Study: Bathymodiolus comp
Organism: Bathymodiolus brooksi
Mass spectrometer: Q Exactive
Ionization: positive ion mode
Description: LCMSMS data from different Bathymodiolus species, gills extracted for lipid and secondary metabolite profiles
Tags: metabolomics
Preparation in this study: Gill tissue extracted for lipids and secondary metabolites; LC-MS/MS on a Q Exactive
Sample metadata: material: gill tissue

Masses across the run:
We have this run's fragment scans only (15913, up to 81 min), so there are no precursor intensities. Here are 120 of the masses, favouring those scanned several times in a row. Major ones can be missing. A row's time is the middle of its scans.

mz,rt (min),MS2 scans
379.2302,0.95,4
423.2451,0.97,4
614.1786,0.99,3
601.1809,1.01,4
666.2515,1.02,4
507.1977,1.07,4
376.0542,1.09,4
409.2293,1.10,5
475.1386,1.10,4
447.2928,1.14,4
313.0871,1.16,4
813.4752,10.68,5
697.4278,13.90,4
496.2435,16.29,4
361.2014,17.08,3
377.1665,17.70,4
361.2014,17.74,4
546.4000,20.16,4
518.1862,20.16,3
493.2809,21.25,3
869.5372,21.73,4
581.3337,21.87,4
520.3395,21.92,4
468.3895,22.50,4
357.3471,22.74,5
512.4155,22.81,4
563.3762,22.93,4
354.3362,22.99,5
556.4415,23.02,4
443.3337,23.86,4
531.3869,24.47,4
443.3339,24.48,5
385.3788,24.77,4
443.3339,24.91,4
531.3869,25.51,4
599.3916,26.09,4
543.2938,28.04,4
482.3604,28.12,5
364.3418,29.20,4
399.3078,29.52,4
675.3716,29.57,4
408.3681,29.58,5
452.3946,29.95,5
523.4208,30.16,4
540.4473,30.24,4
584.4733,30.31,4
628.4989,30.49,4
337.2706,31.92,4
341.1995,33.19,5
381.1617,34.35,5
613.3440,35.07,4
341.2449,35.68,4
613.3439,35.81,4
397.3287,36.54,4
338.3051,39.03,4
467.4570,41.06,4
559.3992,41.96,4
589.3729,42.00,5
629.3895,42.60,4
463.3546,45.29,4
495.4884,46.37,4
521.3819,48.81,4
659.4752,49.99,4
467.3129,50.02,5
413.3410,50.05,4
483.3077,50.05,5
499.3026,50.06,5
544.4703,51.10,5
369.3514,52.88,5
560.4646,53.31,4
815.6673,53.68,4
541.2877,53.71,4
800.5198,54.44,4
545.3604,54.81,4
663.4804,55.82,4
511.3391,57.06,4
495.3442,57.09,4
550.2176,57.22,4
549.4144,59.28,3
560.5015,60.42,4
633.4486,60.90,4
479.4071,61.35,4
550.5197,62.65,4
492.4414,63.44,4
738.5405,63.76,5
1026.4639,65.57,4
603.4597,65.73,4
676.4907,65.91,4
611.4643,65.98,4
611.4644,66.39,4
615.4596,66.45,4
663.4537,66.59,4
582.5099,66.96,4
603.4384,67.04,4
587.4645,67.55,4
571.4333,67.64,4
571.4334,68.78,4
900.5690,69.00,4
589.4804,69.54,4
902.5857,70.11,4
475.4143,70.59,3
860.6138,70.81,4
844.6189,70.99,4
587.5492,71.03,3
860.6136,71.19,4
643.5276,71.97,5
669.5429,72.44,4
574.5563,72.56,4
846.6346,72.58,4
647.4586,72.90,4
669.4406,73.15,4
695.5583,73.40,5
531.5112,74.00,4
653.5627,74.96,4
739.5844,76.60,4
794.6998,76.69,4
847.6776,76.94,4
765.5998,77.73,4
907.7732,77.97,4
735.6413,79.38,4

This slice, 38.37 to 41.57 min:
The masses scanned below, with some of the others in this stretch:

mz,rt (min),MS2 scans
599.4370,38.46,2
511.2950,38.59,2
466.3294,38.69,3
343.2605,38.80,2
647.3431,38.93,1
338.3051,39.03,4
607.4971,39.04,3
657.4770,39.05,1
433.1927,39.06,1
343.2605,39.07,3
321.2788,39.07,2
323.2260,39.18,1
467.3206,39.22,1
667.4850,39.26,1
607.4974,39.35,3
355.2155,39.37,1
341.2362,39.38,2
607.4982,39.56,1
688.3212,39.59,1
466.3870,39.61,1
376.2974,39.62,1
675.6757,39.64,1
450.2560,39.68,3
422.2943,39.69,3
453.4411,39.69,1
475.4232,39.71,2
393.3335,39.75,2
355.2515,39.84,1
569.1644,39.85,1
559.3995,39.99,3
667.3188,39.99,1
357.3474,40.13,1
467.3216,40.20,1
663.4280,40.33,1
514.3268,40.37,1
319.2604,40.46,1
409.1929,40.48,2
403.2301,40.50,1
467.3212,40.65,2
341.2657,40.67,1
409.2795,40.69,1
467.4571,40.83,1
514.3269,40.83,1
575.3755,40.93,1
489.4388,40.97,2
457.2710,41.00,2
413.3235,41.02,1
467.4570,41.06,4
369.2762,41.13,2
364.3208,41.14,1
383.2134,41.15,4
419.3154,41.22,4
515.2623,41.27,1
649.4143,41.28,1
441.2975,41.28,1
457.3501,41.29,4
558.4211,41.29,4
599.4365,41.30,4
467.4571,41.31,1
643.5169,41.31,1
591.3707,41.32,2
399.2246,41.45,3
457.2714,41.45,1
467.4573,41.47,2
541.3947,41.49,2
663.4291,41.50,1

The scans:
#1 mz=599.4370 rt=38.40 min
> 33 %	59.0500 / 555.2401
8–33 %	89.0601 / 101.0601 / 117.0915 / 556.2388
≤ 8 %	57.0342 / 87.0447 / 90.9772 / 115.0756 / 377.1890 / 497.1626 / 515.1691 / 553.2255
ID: Likely PPG (10), CC(O)COC(C)COC(C)COC(C)COC(C)COC(C)COC(C)COC(C)COC(C)COC(C)CO or a close isomer (C30H62O11, [M+H]+). Class: Organooxygen compounds.
Fragment ions:
  57.0342 C3H5O+
  59.0500 C3H7O+
  89.0601 C4H9O2+
  101.0601 C5H9O2+
  117.0915 C6H13O2+
Ranked candidates for C30H62O11 [M+H]+:
  PPG (10), CC(O)COC(C)COC(C)COC(C)COC(C)COC(C)COC(C)COC(C)COC(C)COC(C)CO 0.44
  CC(O)COC(C)COC(C)COC(C)COC(C)COCC(C)OCC(C)OCC(C)OCC(C)OCC(C)O 0.05
  something else 0.51

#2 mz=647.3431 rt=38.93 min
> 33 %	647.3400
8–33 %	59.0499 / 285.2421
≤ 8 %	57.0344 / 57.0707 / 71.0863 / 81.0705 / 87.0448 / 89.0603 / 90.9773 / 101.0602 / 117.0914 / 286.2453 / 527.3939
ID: Fragments with one fitting formula: 117.0914 C6H13O2+, 101.0602 C5H9O2+, 89.0603 C4H9O2+, 87.0448 C4H7O2+, 81.0705 C6H9+. Often a marker: 89.0603 (polyethylene glycol unit); isomers are possible.

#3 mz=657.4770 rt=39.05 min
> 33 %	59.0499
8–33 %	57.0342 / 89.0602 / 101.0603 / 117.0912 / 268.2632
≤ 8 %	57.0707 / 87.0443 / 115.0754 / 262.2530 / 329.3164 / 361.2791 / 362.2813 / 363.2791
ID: Likely PPG (11), CC(O)COC(C)COC(C)COC(C)COC(C)COC(C)COC(C)COC(C)COC(C)COC(C)COC(C)CO (C33H68O12, [M+H]+). Class: Organooxygen compounds.
Fragment ions:
  57.0342 C3H5O+
  59.0499 C3H7O+
  89.0602 C4H9O2+ from *COC(C)CO
  101.0603 C5H9O2+
  117.0912 C6H13O2+
Ranked candidates for C33H68O12 [M+H]+:
  PPG (11), CC(O)COC(C)COC(C)COC(C)COC(C)COC(C)COC(C)COC(C)COC(C)COC(C)COC(C)CO 0.90
  something else 0.10

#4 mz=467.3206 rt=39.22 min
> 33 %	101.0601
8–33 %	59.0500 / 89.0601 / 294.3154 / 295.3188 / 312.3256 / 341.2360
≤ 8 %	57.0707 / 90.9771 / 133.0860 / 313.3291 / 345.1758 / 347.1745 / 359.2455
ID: Ion C23H47O9+, likely [M+H]+ of C23H46O9; structure open.
Fragment ions:
  57.0707 C4H9+
  59.0500 C3H7O+
  89.0601 C4H9O2+
  101.0601 C5H9O2+
  133.0860 C6H13O3+
Ranked candidates for C23H46O9 [M+H]+:
  CC(=O)OC(C)COC(C)COC(C)COC(C)COC(C)COC(C)COC(C)CO (in silico) 0.07
  CC(=O)OCC(C)OCC(C)OCC(C)OCC(C)OCC(C)OCC(C)OCC(C)O (in silico) 0.03
  something else 0.90

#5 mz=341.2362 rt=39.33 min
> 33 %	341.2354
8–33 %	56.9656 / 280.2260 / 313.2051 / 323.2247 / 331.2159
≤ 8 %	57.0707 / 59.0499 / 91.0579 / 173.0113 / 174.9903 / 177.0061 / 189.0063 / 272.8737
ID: Mass differences fit C2H4 to 313.2051.

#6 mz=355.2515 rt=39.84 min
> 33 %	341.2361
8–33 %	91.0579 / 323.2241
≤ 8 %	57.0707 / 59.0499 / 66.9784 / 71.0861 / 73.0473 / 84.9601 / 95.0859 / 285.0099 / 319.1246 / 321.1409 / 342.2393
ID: Formula candidates: C19H36N2O2P+ 0.09.

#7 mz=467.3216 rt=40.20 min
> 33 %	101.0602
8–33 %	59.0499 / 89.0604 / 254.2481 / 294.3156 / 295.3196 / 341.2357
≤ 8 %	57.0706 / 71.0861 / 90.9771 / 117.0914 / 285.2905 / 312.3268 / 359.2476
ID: Ion C23H47O9+, likely [M+H]+ of C23H46O9; structure open.
Fragment ions:
  59.0499 C3H7O+
  89.0604 C4H9O2+
  101.0602 C5H9O2+
Ranked candidates for C23H46O9 [M+H]+:
  CC(=O)OC(C)COC(C)COC(C)COC(C)COC(C)COC(C)COC(C)CO (in silico) 0.07
  CC(=O)OCC(C)OCC(C)OCC(C)OCC(C)OCC(C)OCC(C)OCC(C)O (in silico) 0.03
  something else 0.90

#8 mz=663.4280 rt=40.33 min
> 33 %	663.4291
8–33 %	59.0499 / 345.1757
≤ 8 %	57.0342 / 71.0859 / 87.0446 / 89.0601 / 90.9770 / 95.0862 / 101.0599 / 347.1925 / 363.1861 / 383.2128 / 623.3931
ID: Fragments with one fitting formula: 101.0599 C5H9O2+, 95.0862 C7H11+, 89.0601 C4H9O2+, 87.0446 C4H7O2+, 71.0859 C5H11+. Often a marker: 89.0601 (polyethylene glycol unit); isomers are possible.

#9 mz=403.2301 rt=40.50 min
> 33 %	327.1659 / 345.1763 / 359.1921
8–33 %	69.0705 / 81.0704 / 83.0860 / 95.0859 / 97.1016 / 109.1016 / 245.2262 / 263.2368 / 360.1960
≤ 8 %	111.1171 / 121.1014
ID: Fragments with one fitting formula: 121.1014 C9H13+, 111.1171 C8H15+, 109.1016 C8H13+, 97.1016 C7H13+, 95.0859 C7H11+, 83.0860 C6H11+, 81.0704 C6H9+, 69.0705 C5H9+.

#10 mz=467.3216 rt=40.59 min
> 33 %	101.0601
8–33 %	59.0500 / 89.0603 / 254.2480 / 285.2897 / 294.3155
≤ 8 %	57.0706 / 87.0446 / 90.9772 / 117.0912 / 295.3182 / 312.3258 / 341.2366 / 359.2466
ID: Ion C23H47O9+, likely [M+H]+ of C23H46O9; structure open.
Fragment ions:
  57.0706 C4H9+
  59.0500 C3H7O+
  89.0603 C4H9O2+
  101.0601 C5H9O2+
Ranked candidates for C23H46O9 [M+H]+:
  CC(=O)OC(C)COC(C)COC(C)COC(C)COC(C)COC(C)COC(C)CO (in silico) 0.07
  CC(=O)OCC(C)OCC(C)OCC(C)OCC(C)OCC(C)OCC(C)OCC(C)O (in silico) 0.03
  something else 0.90

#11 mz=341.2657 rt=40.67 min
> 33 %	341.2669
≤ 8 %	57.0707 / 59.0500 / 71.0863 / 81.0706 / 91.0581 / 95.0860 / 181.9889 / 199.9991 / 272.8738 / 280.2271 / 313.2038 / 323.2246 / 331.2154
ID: Fragments with one fitting formula: 95.0860 C7H11+, 81.0706 C6H9+.

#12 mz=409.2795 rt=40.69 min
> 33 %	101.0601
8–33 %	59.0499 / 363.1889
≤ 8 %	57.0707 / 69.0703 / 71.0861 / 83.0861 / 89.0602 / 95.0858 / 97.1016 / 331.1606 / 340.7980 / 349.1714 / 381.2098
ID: Ion C20H41O8+, likely [M+H]+ of C20H40O8; structure open.
Fragment ions:
  57.0707 C4H9+
  59.0499 C3H7O+
  69.0703 C5H9+
  71.0861 C5H11+
  83.0861 C6H11+
  89.0602 C4H9O2+
  95.0858 C7H11+
  97.1016 C7H13+
  101.0601 C5H9O2+

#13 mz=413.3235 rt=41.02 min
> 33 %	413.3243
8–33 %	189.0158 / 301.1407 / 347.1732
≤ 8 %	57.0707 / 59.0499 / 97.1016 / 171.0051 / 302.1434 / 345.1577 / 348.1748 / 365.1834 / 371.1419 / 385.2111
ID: Fragments with one fitting formula: 97.1016 C7H13+.

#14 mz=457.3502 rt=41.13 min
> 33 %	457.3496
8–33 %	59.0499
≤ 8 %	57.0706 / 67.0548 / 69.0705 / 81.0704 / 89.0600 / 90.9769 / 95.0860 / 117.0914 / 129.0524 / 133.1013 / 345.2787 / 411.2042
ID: Fragments with one fitting formula: 133.1013 C10H13+, 117.0914 C6H13O2+, 95.0860 C7H11+, 89.0600 C4H9O2+, 81.0704 C6H9+, 69.0705 C5H9+, 67.0548 C5H7+. Often a marker: 89.0600 (polyethylene glycol unit); isomers are possible.

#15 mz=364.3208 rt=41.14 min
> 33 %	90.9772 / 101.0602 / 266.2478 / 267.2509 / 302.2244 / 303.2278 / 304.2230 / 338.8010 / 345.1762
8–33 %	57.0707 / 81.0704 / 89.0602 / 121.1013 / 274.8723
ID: Best ion formula, uncertain: C23H42NO2+. This spectrum alone may not be enough to confirm it. Some main peaks are unassigned, so the spectrum may be mixed.

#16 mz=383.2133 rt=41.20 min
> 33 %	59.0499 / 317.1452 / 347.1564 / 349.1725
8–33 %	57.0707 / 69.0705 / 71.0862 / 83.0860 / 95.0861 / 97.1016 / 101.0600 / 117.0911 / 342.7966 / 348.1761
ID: Fragments with one fitting formula: 117.0911 C6H13O2+, 101.0600 C5H9O2+, 97.1016 C7H13+, 95.0861 C7H11+, 83.0860 C6H11+, 71.0862 C5H11+, 69.0705 C5H9+.

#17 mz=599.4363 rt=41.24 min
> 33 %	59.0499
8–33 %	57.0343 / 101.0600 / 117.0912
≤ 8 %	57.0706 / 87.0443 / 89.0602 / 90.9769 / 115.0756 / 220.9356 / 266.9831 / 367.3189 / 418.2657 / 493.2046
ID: [M+H]+ of C30H62O11; a weak lead is CC(O)COC(C)COC(C)COC(C)COC(C)COCC(C)OCC(C)OCC(C)OCC(C)OCC(C)O or something close to it.
Fragment ions:
  57.0343 C3H5O+
  59.0499 C3H7O+
  89.0602 C4H9O2+
  101.0600 C5H9O2+
  115.0756 C6H11O2+
  117.0912 C6H13O2+

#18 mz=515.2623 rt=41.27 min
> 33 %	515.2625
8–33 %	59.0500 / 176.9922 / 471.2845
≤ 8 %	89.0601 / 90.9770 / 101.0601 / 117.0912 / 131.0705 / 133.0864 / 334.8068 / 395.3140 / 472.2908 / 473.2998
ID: Fragments with one fitting formula: 133.0864 C6H13O3+, 131.0705 C6H11O3+, 117.0912 C6H13O2+, 101.0601 C5H9O2+, 89.0601 C4H9O2+. Often a marker: 89.0601 (polyethylene glycol unit); isomers are possible.

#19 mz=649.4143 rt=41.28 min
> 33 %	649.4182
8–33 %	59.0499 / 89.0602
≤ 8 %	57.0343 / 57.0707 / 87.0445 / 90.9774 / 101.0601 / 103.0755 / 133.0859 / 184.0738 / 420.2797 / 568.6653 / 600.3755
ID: Fragments with one fitting formula: 133.0859 C6H13O3+, 103.0755 C5H11O2+, 101.0601 C5H9O2+, 89.0602 C4H9O2+, 87.0445 C4H7O2+. Often a marker: 133.0859 (polyethylene glycol unit), 89.0602 (polyethylene glycol unit); isomers are possible.

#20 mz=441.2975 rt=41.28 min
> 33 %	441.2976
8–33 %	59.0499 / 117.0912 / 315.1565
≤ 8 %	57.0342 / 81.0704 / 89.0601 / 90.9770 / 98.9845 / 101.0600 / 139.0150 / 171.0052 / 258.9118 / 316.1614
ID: [M+Na]+ of C26H42O4; a weak lead is Diisononyl phthalate, CC(C)CCCCCCOC(=O)c1ccccc1C(=O)OCCCCCCC(C)C or something close to it.
Fragment ions:
  57.0342 C3H5O+
  59.0499 C3H7O+
  81.0704 C6H9+
  101.0600 C5H9O2+
  117.0912 C6H13O2+
  441.2976 C26H42NaO4+ (precursor)

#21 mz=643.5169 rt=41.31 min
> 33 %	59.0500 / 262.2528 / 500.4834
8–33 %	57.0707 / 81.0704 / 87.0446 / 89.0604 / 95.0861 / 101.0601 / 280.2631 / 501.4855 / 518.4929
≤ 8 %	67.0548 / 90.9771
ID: [M+H]+ of C36H71N2O5P; a weak lead is CCCCCCCCCC=CCCC=CC(O)C(COP(=O)(O)CCN)NC(=O)CCCCCCCCCCCCCCC or something close to it.
Fragment ions:
  57.0707 C4H9+
  59.0500 C3H7O+
  67.0548 C5H7+
  81.0704 C6H9+
  87.0446 C4H7O2+
  95.0861 C7H11+
  101.0601 C5H9O2+
  262.2528 C18H32N+
  500.4834 C34H62NO+
Ranked candidates for C36H71N2O5P [M+H]+:
  CCCCCCCCCC=CCCC=CC(O)C(COP(=O)(O)CCN)NC(=O)CCCCCCCCCCCCCCC 0.37
  something else 0.63

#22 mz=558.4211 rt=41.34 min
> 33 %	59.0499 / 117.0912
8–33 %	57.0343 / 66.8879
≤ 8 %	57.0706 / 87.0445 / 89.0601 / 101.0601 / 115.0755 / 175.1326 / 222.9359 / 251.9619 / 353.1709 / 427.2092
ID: [M+NH4]+ of C27H56O10; best candidate, uncertain: PPG (9), CC(O)COC(C)COC(C)COC(C)COC(C)COC(C)COC(C)COC(C)COC(C)CO. Class: Organooxygen compounds.
Fragment ions:
  57.0343 C3H5O+
  59.0499 C3H7O+
  89.0601 C4H9O2+
  115.0755 C6H11O2+
  117.0912 C6H13O2+
  175.1326 C9H19O3+
Ranked candidates for C27H56O10 [M+NH4]+:
  PPG (9), CC(O)COC(C)COC(C)COC(C)COC(C)COC(C)COC(C)COC(C)COC(C)CO 0.57
  something else 0.43

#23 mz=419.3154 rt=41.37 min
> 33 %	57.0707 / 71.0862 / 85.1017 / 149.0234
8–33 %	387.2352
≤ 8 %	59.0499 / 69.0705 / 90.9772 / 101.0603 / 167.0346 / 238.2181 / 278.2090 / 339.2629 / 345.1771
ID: Formula candidates: C26H43O4+ 0.69. If C26H43O4+: peaks explained: 149.0234 C8H5O3+, 85.1017 C6H13+, 71.0862 C5H11+, 59.0499 C3H7O+, 57.0707 C4H9+.

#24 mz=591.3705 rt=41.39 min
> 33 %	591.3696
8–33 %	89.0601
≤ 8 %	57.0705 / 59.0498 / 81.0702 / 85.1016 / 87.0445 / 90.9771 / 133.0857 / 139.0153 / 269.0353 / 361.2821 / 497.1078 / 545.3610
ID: Fragments with one fitting formula: 89.0601 C4H9O2+, 87.0445 C4H7O2+, 85.1016 C6H13+, 81.0702 C6H9+, 57.0705 C4H9+. Often a marker: 89.0601 (polyethylene glycol unit); isomers are possible.

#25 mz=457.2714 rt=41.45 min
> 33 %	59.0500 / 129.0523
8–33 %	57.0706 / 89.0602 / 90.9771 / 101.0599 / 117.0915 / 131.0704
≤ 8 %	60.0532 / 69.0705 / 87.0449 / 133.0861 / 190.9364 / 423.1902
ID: [M+K]+ of C26H42O4; a weak lead is Diisononyl phthalate, CC(C)CCCCCCOC(=O)c1ccccc1C(=O)OCCCCCCC(C)C or something close to it. Another ion of the same compound would help confirm this.
Fragment ions:
  57.0706 C4H9+
  59.0500 C3H7O+
  87.0449 C4H7O2+
  101.0599 C5H9O2+
  117.0915 C6H13O2+
  131.0704 C6H11O3+

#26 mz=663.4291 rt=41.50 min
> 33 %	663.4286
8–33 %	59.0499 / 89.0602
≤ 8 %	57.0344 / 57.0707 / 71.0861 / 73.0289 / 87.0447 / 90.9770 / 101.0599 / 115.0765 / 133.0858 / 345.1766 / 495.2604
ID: Fragments with one fitting formula: 101.0599 C5H9O2+, 89.0602 C4H9O2+, 87.0447 C4H7O2+, 73.0289 C3H5O2+, 71.0861 C5H11+. Often a marker: 89.0602 (polyethylene glycol unit); isomers are possible.

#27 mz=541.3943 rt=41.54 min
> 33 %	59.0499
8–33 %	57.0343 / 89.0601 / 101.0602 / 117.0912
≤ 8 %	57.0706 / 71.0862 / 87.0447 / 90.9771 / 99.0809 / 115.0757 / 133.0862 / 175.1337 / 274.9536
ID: [M+H]+ of C27H56O10; best candidate, uncertain: PPG (9), CC(O)COC(C)COC(C)COC(C)COC(C)COC(C)COC(C)COC(C)COC(C)CO. Class: Organooxygen compounds.
Fragment ions:
  57.0343 C3H5O+
  59.0499 C3H7O+
  89.0601 C4H9O2+
  101.0602 C5H9O2+
  117.0912 C6H13O2+
  133.0862 C6H13O3+
Ranked candidates for C27H56O10 [M+H]+:
  PPG (9), CC(O)COC(C)COC(C)COC(C)COC(C)COC(C)COC(C)COC(C)COC(C)CO 0.63
  something else 0.37

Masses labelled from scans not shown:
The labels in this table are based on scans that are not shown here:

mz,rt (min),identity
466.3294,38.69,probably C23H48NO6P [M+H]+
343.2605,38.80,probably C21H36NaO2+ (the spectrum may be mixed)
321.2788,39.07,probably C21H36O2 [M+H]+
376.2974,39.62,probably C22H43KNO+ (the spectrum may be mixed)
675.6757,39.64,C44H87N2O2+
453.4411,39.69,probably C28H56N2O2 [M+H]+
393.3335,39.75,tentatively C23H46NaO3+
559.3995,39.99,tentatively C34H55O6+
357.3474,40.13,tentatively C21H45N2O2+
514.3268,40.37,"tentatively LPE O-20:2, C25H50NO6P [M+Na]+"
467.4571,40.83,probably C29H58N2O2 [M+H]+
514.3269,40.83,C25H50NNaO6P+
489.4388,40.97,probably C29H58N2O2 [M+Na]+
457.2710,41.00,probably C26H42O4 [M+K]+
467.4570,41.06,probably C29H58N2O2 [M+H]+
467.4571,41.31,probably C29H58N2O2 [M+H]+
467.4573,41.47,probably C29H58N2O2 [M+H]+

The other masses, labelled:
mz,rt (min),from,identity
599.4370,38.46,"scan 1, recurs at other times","likely PPG (10) or an isomer, C30H62O11 [M+H]+, usually a lab contaminant (perhaps background, or a peak's tail)"
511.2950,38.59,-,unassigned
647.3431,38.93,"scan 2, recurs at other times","unassigned (perhaps background, or a peak's tail)"
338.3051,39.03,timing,probably [M+NH4]+ of the molecule that gives 321.2788 (C21H36O2)
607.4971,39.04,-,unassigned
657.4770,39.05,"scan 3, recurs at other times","likely PPG (11), C33H68O12 [M+H]+, usually a lab contaminant (perhaps background, or a peak's tail)"
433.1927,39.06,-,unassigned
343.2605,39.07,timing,probably [M+Na]+ of the molecule that gives 321.2788 (C21H36O2)
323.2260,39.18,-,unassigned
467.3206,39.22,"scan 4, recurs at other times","probably C23H46O9 [M+H]+ (perhaps background, or a peak's tail)"
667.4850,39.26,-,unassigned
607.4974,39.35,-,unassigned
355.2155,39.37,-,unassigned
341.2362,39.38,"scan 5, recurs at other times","unassigned (perhaps background, or a peak's tail)"
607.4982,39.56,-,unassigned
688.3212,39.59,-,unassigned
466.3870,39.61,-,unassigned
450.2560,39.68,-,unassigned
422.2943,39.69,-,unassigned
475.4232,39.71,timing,probably [M+Na]+ of the molecule that gives 453.4411 (C28H56N2O2)
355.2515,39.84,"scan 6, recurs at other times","unassigned (perhaps background, or a peak's tail)"
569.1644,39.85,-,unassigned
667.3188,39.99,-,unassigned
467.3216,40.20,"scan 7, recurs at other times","probably C23H46O9 [M+H]+ (perhaps background, or a peak's tail)"
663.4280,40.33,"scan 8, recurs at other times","unassigned (perhaps background, or a peak's tail)"
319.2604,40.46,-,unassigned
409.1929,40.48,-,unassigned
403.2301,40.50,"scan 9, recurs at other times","unassigned (perhaps background, or a peak's tail)"
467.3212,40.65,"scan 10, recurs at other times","probably C23H46O9 [M+H]+ (perhaps background, or a peak's tail)"
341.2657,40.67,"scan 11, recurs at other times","unassigned (perhaps background, or a peak's tail)"
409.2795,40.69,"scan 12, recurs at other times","probably C20H40O8 [M+H]+ (perhaps background, or a peak's tail)"
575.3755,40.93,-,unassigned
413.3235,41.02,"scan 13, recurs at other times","unassigned (perhaps background, or a peak's tail)"
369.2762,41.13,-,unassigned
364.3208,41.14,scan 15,tentatively C23H42NO2+ (the spectrum may be mixed)
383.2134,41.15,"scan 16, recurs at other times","unassigned (perhaps background, or a peak's tail)"
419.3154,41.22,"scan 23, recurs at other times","unassigned (perhaps background, or a peak's tail)"
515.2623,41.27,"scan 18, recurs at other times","unassigned (perhaps background, or a peak's tail)"
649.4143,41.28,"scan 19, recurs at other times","unassigned (perhaps background, or a peak's tail)"
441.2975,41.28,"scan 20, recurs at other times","tentatively Diisononyl phthalate or an isomer, C26H42O4 [M+Na]+, usually a lab contaminant (perhaps background, or a peak's tail)"
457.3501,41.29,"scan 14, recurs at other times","unassigned (perhaps background, or a peak's tail)"
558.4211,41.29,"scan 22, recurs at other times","tentatively PPG (9), C27H56O10 [M+NH4]+, usually a lab contaminant (perhaps background, or a peak's tail)"
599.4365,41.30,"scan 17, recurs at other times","tentatively CC(O)COC(C)COC(C)COC(C)COC(C)COCC(C)OCC(C)OCC(C)OCC(C)OCC(C)O or an isomer, C30H62O11 [M+H]+, usually a lab contaminant (perhaps background, or a peak's tail)"
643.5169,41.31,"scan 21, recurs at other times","tentatively CCCCCCCCCC=CCCC=CC(O)C(COP(=O)(O)CCN)NC(=O)CCCCCCCCCCCCCCC or an isomer, C36H71N2O5P [M+H]+ (perhaps background, or a peak's tail)"
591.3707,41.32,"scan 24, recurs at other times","unassigned (perhaps background, or a peak's tail)"
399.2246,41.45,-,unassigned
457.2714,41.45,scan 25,"tentatively Diisononyl phthalate or an isomer, C26H42O4 [M+K]+, usually a lab contaminant"
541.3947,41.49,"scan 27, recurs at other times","tentatively PPG (9), C27H56O10 [M+H]+, usually a lab contaminant (perhaps background, or a peak's tail)"
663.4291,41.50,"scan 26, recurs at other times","unassigned (perhaps background, or a peak's tail)"

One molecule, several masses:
- At 39.07 min, 3 masses probably come from one molecule, C21H36O2: 321.2788 [M+H]+, 343.2605 [M+Na]+ and 338.3051 [M+NH4]+.
- At 39.69 min, 2 masses probably come from one molecule, C28H56N2O2: 453.4411 [M+H]+ and 475.4232 [M+Na]+.